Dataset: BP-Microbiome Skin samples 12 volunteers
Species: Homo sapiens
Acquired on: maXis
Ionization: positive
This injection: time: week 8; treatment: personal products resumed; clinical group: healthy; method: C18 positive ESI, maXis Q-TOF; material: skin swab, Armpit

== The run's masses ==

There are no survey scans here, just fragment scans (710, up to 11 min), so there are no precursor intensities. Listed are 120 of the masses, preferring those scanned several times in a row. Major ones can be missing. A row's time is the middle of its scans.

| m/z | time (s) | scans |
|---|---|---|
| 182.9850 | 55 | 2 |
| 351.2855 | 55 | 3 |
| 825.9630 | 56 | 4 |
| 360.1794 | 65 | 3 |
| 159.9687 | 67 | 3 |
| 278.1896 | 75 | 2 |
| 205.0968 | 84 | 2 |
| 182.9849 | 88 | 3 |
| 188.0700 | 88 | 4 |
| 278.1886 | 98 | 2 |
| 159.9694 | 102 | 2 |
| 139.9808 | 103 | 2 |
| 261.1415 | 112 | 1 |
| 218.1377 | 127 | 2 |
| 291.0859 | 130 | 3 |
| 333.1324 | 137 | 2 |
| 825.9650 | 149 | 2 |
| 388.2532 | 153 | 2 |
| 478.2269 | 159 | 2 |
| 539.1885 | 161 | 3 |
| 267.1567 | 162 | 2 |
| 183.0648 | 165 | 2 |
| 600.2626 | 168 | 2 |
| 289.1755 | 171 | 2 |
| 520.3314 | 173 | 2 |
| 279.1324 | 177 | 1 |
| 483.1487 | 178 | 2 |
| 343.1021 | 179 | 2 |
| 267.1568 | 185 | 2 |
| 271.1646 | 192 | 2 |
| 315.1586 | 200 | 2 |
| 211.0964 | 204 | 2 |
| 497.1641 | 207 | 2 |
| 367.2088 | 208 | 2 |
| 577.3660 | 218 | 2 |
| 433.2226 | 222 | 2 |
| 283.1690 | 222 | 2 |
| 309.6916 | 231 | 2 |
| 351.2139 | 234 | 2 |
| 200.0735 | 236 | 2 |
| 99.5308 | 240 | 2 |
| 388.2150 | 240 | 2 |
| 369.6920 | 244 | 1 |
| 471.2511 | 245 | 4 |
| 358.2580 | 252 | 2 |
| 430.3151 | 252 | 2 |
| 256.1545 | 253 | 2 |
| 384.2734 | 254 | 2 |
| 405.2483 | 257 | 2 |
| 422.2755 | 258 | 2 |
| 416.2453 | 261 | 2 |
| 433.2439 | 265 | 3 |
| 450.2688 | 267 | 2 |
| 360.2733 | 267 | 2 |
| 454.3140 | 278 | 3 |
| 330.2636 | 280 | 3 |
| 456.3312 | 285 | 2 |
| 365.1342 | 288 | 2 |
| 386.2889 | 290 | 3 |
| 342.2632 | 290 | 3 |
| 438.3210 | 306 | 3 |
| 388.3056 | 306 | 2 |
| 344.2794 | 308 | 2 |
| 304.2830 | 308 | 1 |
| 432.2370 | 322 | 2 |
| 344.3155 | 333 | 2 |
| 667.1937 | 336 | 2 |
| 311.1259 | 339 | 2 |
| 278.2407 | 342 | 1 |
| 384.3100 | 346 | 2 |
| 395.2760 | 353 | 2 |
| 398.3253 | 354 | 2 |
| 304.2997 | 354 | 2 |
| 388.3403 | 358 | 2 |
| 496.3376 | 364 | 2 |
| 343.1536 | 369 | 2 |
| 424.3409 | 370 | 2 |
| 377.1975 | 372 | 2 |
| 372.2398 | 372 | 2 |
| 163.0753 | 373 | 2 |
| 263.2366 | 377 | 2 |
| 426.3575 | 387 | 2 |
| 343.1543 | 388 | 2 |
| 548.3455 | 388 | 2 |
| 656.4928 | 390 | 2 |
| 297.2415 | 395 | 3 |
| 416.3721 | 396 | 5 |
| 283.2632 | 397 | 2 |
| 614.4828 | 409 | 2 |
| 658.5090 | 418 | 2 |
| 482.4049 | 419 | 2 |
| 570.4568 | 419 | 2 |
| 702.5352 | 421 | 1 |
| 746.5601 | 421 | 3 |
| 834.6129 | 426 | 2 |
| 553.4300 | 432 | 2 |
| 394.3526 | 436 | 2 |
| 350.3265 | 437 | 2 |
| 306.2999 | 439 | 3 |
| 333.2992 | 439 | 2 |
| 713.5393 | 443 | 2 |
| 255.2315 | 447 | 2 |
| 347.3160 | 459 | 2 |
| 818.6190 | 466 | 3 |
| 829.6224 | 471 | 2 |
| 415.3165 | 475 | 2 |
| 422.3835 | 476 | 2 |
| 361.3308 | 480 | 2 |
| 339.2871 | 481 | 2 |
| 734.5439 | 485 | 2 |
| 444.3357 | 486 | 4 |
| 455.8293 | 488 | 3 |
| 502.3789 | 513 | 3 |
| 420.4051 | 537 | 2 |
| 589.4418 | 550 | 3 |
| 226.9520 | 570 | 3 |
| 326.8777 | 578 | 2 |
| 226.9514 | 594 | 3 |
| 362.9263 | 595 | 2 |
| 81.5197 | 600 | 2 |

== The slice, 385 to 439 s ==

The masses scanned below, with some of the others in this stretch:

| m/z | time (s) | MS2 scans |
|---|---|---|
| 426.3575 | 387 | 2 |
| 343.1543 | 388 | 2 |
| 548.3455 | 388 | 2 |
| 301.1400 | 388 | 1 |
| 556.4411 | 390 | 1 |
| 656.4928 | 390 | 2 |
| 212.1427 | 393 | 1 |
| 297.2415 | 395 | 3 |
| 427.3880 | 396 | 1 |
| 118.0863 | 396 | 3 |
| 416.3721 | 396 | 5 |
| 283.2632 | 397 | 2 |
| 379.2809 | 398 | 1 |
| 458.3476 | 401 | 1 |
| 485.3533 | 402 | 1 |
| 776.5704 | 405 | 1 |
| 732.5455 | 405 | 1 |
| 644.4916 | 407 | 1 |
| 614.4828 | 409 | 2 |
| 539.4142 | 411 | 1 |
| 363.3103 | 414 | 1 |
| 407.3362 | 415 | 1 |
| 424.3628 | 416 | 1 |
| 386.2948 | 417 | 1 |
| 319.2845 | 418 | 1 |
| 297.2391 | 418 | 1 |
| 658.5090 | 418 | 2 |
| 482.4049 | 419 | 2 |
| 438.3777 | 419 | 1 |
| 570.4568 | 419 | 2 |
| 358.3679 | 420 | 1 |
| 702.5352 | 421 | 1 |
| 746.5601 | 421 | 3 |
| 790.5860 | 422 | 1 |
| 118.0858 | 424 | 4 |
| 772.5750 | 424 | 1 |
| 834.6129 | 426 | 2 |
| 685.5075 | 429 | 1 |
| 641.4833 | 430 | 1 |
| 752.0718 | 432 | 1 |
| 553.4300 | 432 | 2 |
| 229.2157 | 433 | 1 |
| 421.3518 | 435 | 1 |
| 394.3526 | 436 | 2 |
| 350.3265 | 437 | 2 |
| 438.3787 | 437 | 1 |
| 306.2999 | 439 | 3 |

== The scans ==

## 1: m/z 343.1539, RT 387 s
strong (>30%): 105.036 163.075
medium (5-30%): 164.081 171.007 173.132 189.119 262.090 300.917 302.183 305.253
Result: Composition C20H23O5+; not identified further. This scan alone may not settle the call.

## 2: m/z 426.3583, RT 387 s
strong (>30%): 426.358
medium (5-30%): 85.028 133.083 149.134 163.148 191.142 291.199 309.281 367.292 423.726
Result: Best ion formula, uncertain: C25H48NO4+. This scan alone may not settle the call.

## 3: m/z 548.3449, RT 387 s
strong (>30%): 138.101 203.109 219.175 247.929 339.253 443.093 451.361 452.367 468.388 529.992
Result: Best ion formula, uncertain: C24H54NO10S+. This scan alone may not settle the call.

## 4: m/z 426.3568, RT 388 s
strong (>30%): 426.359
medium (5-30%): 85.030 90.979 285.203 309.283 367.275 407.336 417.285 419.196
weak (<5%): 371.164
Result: Best ion formula, uncertain: C25H48NO4+. This scan alone may not settle the call.

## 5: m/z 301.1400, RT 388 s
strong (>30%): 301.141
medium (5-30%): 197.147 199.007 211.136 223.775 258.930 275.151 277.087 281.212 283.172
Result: Best ion formula, uncertain: C16H22NaO4+. This scan alone may not settle the call. Much of the strong signal is not assigned to this ion.

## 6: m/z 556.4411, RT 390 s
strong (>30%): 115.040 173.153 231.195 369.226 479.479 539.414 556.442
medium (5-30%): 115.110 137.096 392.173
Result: Best ion formula, uncertain: C28H62NO9+. This scan alone may not settle the call.

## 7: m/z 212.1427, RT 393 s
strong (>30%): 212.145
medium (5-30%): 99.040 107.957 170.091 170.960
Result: Best ion formula, uncertain: C15H18N+.

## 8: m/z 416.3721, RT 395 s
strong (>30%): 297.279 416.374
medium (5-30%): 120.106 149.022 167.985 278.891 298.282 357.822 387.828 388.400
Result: Best ion formula, uncertain: C24H50NO4+. This scan alone may not settle the call.

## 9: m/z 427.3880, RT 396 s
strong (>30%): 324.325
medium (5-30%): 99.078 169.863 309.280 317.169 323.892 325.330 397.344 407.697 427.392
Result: Tentatively carboxymethyl-dimethyl-[3-(octadecanoylamino)propyl]azanium, CCCCCCCCCCCCCCCCCC(=O)NCCC[N+](C)(C)CC(=O)[O-] or a related isomer (C25H50N2O3, [M+H]+). This scan alone may not settle the call.
Peak assignments: m/z 309.280 C20H37O2+; m/z 324.325 C21H42NO+; m/z 397.344 C23H45N2O3+ (C2H6 lost); m/z 427.392 precursor

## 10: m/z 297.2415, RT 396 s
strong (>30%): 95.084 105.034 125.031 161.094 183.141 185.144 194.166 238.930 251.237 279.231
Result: Best ion formula, uncertain: C18H33O3+. Much of the strong signal is not assigned to this ion.

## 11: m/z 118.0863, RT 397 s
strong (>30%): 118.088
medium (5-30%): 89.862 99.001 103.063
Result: Best ion formula, uncertain: C5H12NO2+.

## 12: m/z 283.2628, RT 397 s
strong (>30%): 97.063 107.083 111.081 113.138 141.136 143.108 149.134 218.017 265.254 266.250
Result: Composition C18H35O2+; not identified further. Much of the strong signal is not assigned to this ion.

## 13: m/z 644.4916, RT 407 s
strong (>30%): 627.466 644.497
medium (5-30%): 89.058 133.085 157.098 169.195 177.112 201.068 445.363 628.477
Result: Best ion formula, uncertain: C32H70NO11+.

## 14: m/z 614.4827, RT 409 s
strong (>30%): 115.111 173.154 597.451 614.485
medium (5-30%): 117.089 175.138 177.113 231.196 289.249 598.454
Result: Composition C31H68NO10+; not identified further. This scan alone may not settle the call.

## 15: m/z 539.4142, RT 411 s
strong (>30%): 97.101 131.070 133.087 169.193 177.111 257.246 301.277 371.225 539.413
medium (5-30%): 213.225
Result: Best ion formula, uncertain: C28H59O9+.

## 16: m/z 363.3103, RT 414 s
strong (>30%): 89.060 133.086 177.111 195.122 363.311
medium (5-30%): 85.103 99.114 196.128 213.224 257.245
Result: Tentatively 3,6,9,12-Tetraoxatetracosan-1-ol, CCCCCCCCCCCCOCCOCCOCCOCCO or a related isomer (C20H42O5, [M+H]+). Likely class: Organooxygen compounds.
Peak assignments: m/z 195.122 C8H19O5+; m/z 257.245 C16H33O2+; m/z 363.311 precursor
Ranked candidates for C20H42O5 [M+H]+: 0.39 3,6,9,12-Tetraoxatetracosan-1-ol, CCCCCCCCCCCCOCCOCCOCCOCCO; 0.61 other

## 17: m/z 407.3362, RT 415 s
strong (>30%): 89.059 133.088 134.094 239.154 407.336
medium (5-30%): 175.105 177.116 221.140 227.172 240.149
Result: Tentatively Laureth-5, CCCCCCCCCCCCOCCOCCOCCOCCOCCO or a related isomer (C22H46O6, [M+H]+). Much of the strong signal is not assigned to this ion.

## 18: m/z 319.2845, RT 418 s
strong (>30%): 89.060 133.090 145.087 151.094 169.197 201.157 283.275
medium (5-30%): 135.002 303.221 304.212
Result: Likely formula C18H38O4 ([M+H]+, ion C18H39O4+). Much of the strong signal is not assigned to this ion.

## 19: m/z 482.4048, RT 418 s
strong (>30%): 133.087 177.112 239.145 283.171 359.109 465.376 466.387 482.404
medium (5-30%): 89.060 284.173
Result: Composition C25H56NO7+; not identified further. This scan alone may not settle the call. Much of the strong signal is not assigned to this ion.

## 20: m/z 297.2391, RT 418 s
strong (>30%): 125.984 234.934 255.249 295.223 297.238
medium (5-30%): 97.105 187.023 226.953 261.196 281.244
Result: Best ion formula, uncertain: C16H34NaO3+. Another ion of the same compound would help confirm this. Much of the strong signal is not assigned to this ion.

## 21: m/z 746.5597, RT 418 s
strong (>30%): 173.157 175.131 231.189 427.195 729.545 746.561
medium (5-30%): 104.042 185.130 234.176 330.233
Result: Best ion formula, uncertain: C37H80NO13+. This scan alone may not settle the call. Much of the strong signal is not assigned to this ion.

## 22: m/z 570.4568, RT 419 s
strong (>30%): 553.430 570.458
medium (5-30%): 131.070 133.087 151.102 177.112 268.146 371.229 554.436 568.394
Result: Best ion formula, uncertain: C29H64NO9+. The call may need more than this one scan.

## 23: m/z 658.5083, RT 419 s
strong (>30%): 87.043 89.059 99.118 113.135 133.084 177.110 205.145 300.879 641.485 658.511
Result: Best ion formula, uncertain: C33H72NO11+.

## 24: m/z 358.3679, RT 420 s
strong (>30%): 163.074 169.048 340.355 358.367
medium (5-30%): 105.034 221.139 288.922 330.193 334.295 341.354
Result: Best ion formula, uncertain: C22H48NO2+.

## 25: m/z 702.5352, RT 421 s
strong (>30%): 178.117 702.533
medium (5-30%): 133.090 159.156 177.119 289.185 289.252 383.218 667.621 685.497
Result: Best ion formula, uncertain: C35H76NO12+. This scan alone may not settle the call.

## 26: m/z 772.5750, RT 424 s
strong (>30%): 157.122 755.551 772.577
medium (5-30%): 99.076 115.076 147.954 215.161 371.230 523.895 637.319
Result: Neutral losses: NH3 to 755.551.

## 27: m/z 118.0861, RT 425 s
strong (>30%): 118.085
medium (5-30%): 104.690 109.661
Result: Best ion formula, uncertain: C5H12NO2+. This scan alone may not settle the call.

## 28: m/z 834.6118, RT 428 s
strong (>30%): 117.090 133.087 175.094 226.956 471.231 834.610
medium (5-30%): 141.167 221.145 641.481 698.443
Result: Best ion formula, uncertain: C48H84NO10+. The call may need more than this one scan. Much of the strong signal is not assigned to this ion.

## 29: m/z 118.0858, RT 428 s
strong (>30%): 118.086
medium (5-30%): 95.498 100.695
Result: Best ion formula, uncertain: C5H12NO2+. This scan alone may not settle the call.

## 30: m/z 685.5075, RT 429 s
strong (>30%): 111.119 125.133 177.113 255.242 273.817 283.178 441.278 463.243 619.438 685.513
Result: Best ion formula, uncertain: C35H73O12+. Another ion of the same compound would help confirm this. Much of the strong signal is not assigned to this ion.

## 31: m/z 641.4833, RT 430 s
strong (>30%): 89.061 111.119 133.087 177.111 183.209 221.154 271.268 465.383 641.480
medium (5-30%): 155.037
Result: Likely formula C33H68O11 ([M+H]+, ion C33H69O11+). Much of the strong signal is not assigned to this ion.

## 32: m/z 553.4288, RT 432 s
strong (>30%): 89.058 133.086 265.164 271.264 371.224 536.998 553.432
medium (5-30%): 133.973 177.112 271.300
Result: Best ion formula, uncertain: C29H61O9+. This scan alone may not settle the call. Much of the strong signal is not assigned to this ion.

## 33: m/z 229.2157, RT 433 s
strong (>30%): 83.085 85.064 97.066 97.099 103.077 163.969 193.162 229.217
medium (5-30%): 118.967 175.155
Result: Best ion formula, uncertain: C14H29O2+.

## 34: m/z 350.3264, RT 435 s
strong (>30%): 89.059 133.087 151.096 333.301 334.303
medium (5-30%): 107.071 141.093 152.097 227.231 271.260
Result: Tentatively 2-[2-(2-tridecoxyethoxy)ethoxy]ethanol, CCCCCCCCCCCCCOCCOCCOCCO or a related isomer (C19H40O4, [M+NH4]+). This scan alone may not settle the call.
Peak assignments: m/z 107.071 C4H11O3+; m/z 151.096 C6H15O4+; m/z 333.301 C19H41O4+ (NH3 lost)

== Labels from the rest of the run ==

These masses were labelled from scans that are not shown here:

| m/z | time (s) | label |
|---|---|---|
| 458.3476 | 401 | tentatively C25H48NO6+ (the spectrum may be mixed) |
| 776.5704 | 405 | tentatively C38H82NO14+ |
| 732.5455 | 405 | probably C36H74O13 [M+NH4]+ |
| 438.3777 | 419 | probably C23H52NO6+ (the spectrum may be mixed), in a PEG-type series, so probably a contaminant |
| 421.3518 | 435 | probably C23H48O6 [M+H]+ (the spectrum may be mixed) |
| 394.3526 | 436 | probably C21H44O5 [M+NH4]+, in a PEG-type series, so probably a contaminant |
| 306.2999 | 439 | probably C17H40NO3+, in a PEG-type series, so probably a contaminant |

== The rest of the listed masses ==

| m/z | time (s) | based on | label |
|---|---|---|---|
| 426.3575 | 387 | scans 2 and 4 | tentatively C25H48NO4+ |
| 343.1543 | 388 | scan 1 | probably C20H23O5+ |
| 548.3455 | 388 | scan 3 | tentatively C24H54NO10S+ |
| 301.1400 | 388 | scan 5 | tentatively C16H22NaO4+ (the spectrum may be mixed) |
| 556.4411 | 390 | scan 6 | tentatively C28H62NO9+ |
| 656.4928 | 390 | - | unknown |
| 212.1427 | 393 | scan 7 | tentatively C15H18N+ |
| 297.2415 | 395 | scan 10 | tentatively C18H33O3+ (the spectrum may be mixed) |
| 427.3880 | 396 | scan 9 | tentatively carboxymethyl-dimethyl-[3-(octadecanoylamino)propyl]azanium or an isomer, C25H50N2O3 [M+H]+, usually a lab contaminant |
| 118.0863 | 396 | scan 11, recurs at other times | tentatively C5H12NO2+ (perhaps background, or a peak's tail) |
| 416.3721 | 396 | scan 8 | tentatively C24H50NO4+ |
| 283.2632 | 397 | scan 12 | probably C18H35O2+ (the spectrum may be mixed) |
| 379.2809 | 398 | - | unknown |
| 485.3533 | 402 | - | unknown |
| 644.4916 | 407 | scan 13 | tentatively C32H70NO11+ |
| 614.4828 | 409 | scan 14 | probably C31H68NO10+ |
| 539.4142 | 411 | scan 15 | tentatively C28H59O9+ |
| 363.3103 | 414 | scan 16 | tentatively 3,6,9,12-Tetraoxatetracosan-1-ol or an isomer, C20H42O5 [M+H]+, usually a lab contaminant |
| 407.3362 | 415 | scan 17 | tentatively Laureth-5 or an isomer, C22H46O6 [M+H]+ (the spectrum may be mixed), usually a lab contaminant |
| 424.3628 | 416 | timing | probably [M+NH4]+ of the molecule that gives 407.3362 (tentatively Laureth-5 or an isomer), usually a lab contaminant |
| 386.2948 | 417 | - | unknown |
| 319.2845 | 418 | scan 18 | probably C18H38O4 [M+H]+ (the spectrum may be mixed) |
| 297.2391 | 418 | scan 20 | tentatively C16H34NaO3+ (the spectrum may be mixed) |
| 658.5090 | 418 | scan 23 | tentatively C33H72NO11+ |
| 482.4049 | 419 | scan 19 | probably C25H56NO7+ (the spectrum may be mixed), in a PEG-type series, so probably a contaminant |
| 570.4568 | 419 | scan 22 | tentatively C29H64NO9+ |
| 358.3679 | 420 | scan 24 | tentatively C22H48NO2+ |
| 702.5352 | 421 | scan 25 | tentatively C35H76NO12+ |
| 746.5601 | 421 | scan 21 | tentatively C37H80NO13+ (the spectrum may be mixed) |
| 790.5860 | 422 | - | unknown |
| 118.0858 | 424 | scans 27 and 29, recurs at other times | tentatively C5H12NO2+ (perhaps background, or a peak's tail) |
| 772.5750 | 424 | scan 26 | unknown |
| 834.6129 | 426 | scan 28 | tentatively C48H84NO10+ (the spectrum may be mixed) |
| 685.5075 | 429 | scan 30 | tentatively C35H73O12+ (the spectrum may be mixed) |
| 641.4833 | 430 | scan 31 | probably C33H68O11 [M+H]+ (the spectrum may be mixed) |
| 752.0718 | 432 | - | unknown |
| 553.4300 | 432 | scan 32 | tentatively C29H61O9+ (the spectrum may be mixed) |
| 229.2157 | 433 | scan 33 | tentatively C14H29O2+ |
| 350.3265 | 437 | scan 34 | tentatively 2-[2-(2-tridecoxyethoxy)ethoxy]ethanol or an isomer, C19H40O4 [M+NH4]+, usually a lab contaminant |
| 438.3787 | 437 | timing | probably [M+NH4]+ of the molecule that gives 421.3518 (C23H48O6) |

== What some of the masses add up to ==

- At 415 s, 2 masses probably come from one molecule, tentatively Laureth-5 or an isomer (C22H46O6), usually a lab contaminant: 407.3362 [M+H]+ and 424.3628 [M+NH4]+.
- At 435 s, 2 masses probably come from one molecule, C23H48O6: 421.3518 [M+H]+ and 438.3787 [M+NH4]+.